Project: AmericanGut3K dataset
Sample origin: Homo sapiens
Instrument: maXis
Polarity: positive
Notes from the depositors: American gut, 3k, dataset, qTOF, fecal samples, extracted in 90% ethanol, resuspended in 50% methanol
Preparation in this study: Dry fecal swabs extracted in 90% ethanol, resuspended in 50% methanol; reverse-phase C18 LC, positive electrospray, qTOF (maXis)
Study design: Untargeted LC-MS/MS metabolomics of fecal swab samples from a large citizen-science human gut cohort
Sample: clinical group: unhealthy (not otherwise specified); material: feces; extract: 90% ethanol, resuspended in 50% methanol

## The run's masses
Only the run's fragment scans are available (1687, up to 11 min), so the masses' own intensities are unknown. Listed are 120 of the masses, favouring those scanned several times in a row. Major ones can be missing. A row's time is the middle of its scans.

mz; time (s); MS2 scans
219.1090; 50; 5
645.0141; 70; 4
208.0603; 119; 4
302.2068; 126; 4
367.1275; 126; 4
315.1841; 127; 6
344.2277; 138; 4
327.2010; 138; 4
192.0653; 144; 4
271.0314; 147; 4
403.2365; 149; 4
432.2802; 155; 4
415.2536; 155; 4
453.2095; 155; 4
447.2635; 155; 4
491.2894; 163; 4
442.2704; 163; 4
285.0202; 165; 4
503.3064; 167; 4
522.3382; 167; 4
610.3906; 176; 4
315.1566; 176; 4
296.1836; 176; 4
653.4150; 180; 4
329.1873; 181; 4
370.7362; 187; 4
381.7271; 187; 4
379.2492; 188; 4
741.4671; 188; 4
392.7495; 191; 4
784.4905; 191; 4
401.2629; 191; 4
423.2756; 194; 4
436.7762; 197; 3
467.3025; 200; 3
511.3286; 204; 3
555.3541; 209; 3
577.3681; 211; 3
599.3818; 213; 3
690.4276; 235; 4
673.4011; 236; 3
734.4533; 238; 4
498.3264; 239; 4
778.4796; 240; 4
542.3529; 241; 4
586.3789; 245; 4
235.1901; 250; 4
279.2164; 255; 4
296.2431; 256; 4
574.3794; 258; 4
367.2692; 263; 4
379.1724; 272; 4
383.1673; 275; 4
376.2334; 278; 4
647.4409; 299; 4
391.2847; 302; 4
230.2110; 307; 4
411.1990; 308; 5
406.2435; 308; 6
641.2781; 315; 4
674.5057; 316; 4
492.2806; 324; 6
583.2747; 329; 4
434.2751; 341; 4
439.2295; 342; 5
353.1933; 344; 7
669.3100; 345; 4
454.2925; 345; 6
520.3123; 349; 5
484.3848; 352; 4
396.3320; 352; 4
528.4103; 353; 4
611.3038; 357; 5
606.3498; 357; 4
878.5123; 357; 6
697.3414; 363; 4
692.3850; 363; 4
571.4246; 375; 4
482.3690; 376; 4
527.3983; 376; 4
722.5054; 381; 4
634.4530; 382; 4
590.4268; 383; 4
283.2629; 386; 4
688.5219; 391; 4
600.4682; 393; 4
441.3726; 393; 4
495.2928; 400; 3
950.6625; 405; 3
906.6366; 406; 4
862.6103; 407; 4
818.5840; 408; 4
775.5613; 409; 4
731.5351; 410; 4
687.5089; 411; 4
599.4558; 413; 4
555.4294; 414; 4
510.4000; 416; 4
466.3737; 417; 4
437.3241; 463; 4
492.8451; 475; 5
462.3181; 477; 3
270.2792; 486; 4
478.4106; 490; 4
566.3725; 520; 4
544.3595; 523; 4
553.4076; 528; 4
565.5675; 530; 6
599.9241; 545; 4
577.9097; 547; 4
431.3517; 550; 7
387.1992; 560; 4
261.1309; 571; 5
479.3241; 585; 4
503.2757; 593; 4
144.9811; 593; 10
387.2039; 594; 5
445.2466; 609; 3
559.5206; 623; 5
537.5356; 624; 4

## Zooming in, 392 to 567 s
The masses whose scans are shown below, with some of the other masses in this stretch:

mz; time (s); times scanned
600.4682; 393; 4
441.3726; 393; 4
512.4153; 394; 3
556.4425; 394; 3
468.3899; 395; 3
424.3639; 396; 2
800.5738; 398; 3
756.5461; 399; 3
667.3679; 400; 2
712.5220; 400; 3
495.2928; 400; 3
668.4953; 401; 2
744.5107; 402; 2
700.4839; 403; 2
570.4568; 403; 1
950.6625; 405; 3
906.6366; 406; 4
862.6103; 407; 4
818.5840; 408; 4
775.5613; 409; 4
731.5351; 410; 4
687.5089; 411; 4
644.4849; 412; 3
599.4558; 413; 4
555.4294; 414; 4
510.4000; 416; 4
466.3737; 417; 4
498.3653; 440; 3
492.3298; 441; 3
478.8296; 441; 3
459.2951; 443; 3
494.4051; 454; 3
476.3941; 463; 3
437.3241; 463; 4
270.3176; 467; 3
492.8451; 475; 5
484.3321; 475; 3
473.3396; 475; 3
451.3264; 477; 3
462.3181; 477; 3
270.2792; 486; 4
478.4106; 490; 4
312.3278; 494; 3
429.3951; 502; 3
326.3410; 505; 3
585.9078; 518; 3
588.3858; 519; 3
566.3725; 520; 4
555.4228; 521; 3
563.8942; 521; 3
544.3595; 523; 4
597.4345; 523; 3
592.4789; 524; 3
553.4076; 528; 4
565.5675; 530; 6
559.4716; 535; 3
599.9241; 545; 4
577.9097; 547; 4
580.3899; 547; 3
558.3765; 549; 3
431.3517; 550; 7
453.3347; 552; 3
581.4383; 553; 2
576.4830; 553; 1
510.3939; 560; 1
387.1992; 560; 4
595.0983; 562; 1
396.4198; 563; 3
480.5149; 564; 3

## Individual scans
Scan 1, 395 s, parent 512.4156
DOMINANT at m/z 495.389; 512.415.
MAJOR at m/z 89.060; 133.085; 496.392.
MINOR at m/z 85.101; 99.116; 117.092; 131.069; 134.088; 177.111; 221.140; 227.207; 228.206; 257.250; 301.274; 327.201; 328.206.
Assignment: [M+NH4]+ of C26H54O8; a weak lead is Dodecylheptaglycol, CCCCCCCCCCCCOCCOCCOCCOCCOCCOCCOCCO or something close to it. Confidence 0.66. Class: Organooxygen compounds.
Peak assignments:
- 512.415: C26H58NO8+ (precursor)
- 495.389: C26H55O8+ loss of NH3
- 327.201: C14H31O8+ loss of C12H27N
- 99.116: C7H15+
- 89.060: C4H9O2+
- 85.101: C6H13+

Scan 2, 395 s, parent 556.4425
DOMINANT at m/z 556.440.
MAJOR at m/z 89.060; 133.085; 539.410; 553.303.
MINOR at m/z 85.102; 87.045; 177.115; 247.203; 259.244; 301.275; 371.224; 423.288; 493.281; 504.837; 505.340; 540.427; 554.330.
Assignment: Best ion formula, uncertain: C28H62NO9+. This scan alone may not settle the call.

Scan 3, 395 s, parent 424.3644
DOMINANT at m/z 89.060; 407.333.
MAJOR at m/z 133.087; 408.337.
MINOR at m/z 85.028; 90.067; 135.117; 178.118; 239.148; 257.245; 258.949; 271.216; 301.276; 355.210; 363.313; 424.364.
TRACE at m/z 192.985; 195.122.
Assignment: Best ion formula, uncertain: C22H50NO6+. This ion alone may not settle the call.

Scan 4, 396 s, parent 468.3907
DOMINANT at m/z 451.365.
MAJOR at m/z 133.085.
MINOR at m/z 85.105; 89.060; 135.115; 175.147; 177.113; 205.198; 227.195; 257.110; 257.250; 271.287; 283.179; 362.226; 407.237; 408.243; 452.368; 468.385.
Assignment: C24H54NO7+; most likely C24H50O7 as [M+NH4]+. No structure assigned. This scan alone may not settle the call. Confidence 0.70.
Peak assignments:
- 468.385: C24H54NO7+ (precursor)
- 451.365: C24H51O7+ loss of NH3
- 175.147: C13H19+
Candidates for C24H50O7 [M+NH4]+, with the chance of each:
- Hexaethylene glycol monododecyl ether, CCCCCCCCCCCCOCCOCCOCCOCCOCCOCCO, p=27%
- something else, p=73%

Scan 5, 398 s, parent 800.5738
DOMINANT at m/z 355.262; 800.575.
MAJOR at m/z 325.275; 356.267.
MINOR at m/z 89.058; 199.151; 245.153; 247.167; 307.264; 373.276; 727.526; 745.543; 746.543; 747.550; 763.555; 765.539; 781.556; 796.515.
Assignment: Best ion formula, uncertain: C48H79O9+. What was isolated is the M+1 isotope of that ion. Confidence 0.73.

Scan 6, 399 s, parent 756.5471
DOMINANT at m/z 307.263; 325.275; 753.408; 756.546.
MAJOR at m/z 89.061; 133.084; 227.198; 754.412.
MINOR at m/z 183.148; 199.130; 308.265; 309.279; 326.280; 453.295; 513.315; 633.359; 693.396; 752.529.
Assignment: Best ion formula, uncertain: C38H78NO13+.

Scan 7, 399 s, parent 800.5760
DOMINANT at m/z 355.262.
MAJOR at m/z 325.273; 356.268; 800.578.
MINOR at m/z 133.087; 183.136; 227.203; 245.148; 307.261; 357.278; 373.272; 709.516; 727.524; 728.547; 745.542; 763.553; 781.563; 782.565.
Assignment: [M+H]+ of C48H78O9; best candidate, uncertain: CC(CCC(=O)OC1CCC2(C)C(C1)CC(O)C1C2CC(O)C2(C)C(C(C)CCC(=O)O)CCC12)C1CCC2C3C(O)CC4CC(O)CCC4(C)C3CC(O)C12C. What was isolated is the M+1 isotope of that ion. Confidence 0.60.

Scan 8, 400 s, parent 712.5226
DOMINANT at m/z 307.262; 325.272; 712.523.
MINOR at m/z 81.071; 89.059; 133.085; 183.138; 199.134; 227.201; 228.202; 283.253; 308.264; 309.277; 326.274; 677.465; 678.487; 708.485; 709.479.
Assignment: Best ion formula, uncertain: C36H74NO12+. This scan alone may not settle the call. Confidence 0.81.
Peak assignments:
- 712.523: C36H74NO12+ (precursor)
- 325.272: C20H37O3+
- 309.277: C20H37O2+
- 307.262: C20H35O2+
- 227.201: C14H27O2+
- 199.134: C14H17N+•
- 183.138: C11H19O2+
- 89.059: C4H9O2+

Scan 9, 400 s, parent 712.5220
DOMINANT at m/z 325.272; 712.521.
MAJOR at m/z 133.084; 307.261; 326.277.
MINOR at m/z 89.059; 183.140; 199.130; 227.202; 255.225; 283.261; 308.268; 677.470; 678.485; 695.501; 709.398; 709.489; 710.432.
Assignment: Best ion formula, uncertain: C36H74NO12+. This scan alone may not settle the call.

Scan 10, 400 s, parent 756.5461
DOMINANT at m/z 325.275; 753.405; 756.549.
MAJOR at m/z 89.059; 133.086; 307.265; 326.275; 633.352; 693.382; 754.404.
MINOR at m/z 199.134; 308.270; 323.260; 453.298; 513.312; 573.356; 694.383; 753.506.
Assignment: Best ion formula, uncertain: C38H78NO13+.

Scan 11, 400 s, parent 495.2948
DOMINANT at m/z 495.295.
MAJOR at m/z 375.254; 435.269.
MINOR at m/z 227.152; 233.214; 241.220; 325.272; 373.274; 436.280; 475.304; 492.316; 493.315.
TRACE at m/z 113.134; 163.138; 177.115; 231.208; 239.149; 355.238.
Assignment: Ion formula C25H44NaO8+; adduct and structure open. This scan alone may not settle the call.

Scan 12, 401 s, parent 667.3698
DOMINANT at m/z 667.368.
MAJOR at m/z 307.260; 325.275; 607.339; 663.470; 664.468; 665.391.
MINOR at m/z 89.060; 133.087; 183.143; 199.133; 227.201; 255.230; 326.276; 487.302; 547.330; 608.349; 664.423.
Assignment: Small ions: 89.060 C4H9O2+. Commonly read as 89.060 (polyethylene glycol unit), though other structures fit. No confident formula. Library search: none.

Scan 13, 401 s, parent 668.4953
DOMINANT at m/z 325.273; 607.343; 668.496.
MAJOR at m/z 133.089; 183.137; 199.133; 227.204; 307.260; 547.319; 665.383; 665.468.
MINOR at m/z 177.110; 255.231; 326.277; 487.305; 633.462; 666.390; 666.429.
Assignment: No confident formula. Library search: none.

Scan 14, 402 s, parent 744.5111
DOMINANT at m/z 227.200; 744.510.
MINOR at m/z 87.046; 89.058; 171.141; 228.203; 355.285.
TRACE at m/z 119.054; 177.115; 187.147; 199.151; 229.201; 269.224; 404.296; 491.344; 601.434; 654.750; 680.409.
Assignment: [M+NH4]+ of C36H70O14; a weak lead is CCCCCCCCCCCC(=O)OCCOCCOCCOCCOCCOCCOCCOCCOCCOCCOCCOC(C)=O or something close to it. Confidence 0.66. Class: Fatty Acyls. This scan alone may not settle the call.
Peak assignments:
- 744.510: C36H74NO14+ (precursor)
- 355.285: C21H39O4+
- 227.200: C14H27O2+

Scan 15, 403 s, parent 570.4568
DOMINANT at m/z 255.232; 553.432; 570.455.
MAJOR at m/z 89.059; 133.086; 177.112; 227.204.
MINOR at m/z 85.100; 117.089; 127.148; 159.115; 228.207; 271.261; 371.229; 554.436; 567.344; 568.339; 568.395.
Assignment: Best ion formula, uncertain: C29H64NO9+. Confidence 0.58.
Peak assignments:
- 570.455: C29H64NO9+ (precursor)
- 553.432: C29H61O9+ loss of NH3
- 255.232: C16H31O2+
- 127.148: C9H19+
- 89.059: C4H9O2+
- 85.100: C6H13+
Candidates for C29H60O9 [M+NH4]+, with the chance of each:
- CCCCCCCCCCCCCOCCOCCOCCOCCOCCOCCOCCOCCO, p=10%
- CC(C)CCCCCCCCCCOCCOCCOCCOCCOCCOCCOCCOCCO, p=5%
- something else, p=85%

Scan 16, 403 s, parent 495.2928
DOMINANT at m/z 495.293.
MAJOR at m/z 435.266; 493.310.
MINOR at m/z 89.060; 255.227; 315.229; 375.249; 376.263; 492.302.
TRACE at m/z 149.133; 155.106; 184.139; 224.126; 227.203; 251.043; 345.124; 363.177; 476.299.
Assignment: Best ion formula, uncertain: C25H44NaO8+.

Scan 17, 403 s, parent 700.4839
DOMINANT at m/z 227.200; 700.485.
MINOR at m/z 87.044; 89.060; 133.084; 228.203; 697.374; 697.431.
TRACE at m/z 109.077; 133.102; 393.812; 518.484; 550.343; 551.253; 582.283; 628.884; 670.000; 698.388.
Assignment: [M+NH4]+ of C34H66O13; a weak lead is CCCCCCCCCCCC(=O)OCCOCCOCCOCCOCCOCCOCCOCCOCCOCCOC(C)=O or something close to it. This scan alone may not settle the call. Confidence 0.69.
Peak assignments:
- 700.485: C34H70NO13+ (precursor)
- 227.200: C14H27O2+
- 89.060: C4H9O2+
- 87.044: C4H7O2+

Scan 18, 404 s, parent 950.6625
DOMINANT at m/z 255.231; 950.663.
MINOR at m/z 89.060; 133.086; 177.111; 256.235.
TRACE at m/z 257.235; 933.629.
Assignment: [M+NH4]+ of C46H92O18; probably CCCCCCCCCCCCCC(=O)OCCOCCOCCOCCOCCOCCOCCOCCOCCOCCOCCOCCOCCOCCOCCOCCO or a near isomer. Confidence 0.73. Class: Fatty Acyls.
Peak assignments:
- 950.663: C46H96NO18+ (precursor)
- 255.231: C16H31O2+
- 89.060: C4H9O2+

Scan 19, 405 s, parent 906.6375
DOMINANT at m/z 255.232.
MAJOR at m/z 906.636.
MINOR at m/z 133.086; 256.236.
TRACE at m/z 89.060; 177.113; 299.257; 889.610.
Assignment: [M+NH4]+ of C44H88O17; probably CCCCCCCCCCCCCC(=O)OCCOCCOCCOCCOCCOCCOCCOCCOCCOCCOCCOCCOCCOCCOCCO or a near isomer. Confidence 0.78. Class: Fatty Acyls.
Peak assignments:
- 906.636: C44H92NO17+ (precursor)
- 255.232: C16H31O2+
- 89.060: C4H9O2+

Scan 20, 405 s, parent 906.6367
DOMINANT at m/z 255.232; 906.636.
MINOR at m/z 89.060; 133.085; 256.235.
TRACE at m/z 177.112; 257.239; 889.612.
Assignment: [M+NH4]+ of C44H88O17; probably CCCCCCCCCCCCCC(=O)OCCOCCOCCOCCOCCOCCOCCOCCOCCOCCOCCOCCOCCOCCOCCO or a near isomer. Confidence 0.78. Class: Fatty Acyls.
Peak assignments:
- 906.636: C44H92NO17+ (precursor)
- 255.232: C16H31O2+
- 89.060: C4H9O2+

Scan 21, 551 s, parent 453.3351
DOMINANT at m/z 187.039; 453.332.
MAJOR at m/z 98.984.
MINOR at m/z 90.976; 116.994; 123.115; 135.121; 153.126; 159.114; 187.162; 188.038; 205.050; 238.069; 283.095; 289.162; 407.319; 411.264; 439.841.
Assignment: Ion formula C30H45O3+; adduct and structure open. This scan alone may not settle the call.

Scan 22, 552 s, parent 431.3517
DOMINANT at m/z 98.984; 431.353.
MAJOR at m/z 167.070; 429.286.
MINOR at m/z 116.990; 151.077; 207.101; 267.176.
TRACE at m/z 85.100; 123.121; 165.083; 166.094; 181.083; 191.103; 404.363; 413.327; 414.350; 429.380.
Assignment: Best ion formula, uncertain: C28H47O3+.

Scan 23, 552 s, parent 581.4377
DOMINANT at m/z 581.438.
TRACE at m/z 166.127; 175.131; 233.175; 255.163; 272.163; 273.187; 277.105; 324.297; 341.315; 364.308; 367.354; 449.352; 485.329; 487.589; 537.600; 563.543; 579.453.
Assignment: Best ion formula, uncertain: C32H62NaO7+. This scan alone may not settle the call.

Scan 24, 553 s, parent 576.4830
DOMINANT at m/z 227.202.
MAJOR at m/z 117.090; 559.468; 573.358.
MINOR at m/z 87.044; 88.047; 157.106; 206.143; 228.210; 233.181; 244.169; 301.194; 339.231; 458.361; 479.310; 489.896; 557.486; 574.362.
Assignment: Best ion formula, uncertain: C32H66NO7+. This scan alone may not settle the call.

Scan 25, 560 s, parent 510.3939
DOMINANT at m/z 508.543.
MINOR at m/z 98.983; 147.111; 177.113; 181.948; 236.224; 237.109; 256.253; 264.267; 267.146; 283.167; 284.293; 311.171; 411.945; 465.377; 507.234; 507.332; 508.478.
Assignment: Best ion formula, uncertain: C26H57NO6P+. This scan alone may not settle the call. Much of the strong signal is not assigned to this ion.

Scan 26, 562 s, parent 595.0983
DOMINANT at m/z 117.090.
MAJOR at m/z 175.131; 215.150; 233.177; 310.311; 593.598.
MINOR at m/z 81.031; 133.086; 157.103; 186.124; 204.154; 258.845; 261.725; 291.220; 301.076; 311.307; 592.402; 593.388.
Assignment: No confident formula. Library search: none.

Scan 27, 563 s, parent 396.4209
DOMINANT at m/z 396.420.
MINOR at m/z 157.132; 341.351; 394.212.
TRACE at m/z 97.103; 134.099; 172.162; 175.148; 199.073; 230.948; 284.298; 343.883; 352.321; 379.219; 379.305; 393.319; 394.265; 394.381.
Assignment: Best ion formula, uncertain: C26H54NO+. This scan alone may not settle the call.

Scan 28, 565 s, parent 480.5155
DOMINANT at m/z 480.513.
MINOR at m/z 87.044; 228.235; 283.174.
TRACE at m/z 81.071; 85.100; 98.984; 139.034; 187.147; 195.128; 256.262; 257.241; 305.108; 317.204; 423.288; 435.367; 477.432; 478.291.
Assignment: Best ion formula, uncertain: C32H66NO+. This scan alone may not settle the call.

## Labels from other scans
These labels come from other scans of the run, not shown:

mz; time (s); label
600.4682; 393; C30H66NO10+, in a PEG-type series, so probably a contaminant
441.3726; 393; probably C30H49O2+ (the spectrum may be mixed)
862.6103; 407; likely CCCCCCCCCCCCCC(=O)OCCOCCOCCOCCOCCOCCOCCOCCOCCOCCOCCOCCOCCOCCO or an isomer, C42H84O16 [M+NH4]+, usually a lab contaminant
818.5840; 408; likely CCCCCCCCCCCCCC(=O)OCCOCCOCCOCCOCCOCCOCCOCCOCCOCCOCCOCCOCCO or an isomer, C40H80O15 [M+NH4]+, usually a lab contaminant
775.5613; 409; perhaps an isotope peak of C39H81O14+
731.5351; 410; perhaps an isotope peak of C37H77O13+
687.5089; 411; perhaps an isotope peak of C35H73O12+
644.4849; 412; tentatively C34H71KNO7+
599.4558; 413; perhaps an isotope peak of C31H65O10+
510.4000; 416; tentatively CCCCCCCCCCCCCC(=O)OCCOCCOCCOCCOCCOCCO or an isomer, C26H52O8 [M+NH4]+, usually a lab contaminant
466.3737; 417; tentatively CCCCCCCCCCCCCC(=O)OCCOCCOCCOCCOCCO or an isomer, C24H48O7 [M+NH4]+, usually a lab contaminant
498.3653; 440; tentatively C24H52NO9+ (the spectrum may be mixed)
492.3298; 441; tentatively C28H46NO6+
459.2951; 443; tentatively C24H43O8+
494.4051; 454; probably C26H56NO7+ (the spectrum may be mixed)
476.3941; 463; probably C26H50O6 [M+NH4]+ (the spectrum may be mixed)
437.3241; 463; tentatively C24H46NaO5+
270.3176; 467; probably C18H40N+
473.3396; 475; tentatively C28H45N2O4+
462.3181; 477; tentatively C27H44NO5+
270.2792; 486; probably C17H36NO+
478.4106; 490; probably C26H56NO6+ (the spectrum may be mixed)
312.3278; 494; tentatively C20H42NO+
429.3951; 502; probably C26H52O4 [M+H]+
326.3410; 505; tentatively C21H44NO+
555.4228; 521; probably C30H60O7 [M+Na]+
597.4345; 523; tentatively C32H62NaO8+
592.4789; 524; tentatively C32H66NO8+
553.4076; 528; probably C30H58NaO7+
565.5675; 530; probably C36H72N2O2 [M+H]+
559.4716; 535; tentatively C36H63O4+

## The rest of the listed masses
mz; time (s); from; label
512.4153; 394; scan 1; tentatively Dodecylheptaglycol or an isomer, C26H54O8 [M+NH4]+, usually a lab contaminant
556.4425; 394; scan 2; tentatively C28H62NO9+, in a PEG-type series, so probably a contaminant
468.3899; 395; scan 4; probably C24H50O7 [M+NH4]+, in a PEG-type series, so probably a contaminant
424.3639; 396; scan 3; tentatively C22H50NO6+, in a PEG-type series, so probably a contaminant
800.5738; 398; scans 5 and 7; perhaps an isotope peak of C48H79O9+
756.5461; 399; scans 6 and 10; tentatively C38H78NO13+
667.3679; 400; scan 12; unassigned
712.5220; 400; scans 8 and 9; tentatively C36H74NO12+
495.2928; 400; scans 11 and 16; probably C25H44NaO8+
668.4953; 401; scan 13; unassigned
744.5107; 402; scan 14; tentatively CCCCCCCCCCCC(=O)OCCOCCOCCOCCOCCOCCOCCOCCOCCOCCOCCOC(C)=O or an isomer, C36H70O14 [M+NH4]+, usually a lab contaminant
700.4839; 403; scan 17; tentatively CCCCCCCCCCCC(=O)OCCOCCOCCOCCOCCOCCOCCOCCOCCOCCOC(C)=O or an isomer, C34H66O13 [M+NH4]+, usually a lab contaminant
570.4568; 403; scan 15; tentatively C29H64NO9+
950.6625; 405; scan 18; likely CCCCCCCCCCCCCC(=O)OCCOCCOCCOCCOCCOCCOCCOCCOCCOCCOCCOCCOCCOCCOCCOCCO or an isomer, C46H92O18 [M+NH4]+, usually a lab contaminant
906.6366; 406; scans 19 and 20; likely CCCCCCCCCCCCCC(=O)OCCOCCOCCOCCOCCOCCOCCOCCOCCOCCOCCOCCOCCOCCOCCO or an isomer, C44H88O17 [M+NH4]+, usually a lab contaminant
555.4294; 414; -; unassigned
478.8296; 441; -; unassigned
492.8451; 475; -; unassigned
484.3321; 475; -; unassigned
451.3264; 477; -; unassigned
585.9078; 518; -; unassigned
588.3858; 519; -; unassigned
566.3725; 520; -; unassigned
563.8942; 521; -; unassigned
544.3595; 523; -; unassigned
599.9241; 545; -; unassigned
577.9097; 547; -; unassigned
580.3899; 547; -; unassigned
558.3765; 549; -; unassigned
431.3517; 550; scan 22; tentatively C28H47O3+
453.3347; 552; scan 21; probably C30H45O3+
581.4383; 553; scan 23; tentatively C32H62NaO7+
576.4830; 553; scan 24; tentatively C32H66NO7+
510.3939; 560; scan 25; tentatively C26H57NO6P+ (the spectrum may be mixed)
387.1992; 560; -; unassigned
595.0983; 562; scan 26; unassigned
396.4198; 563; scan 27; tentatively C26H54NO+
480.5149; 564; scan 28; tentatively C32H66NO+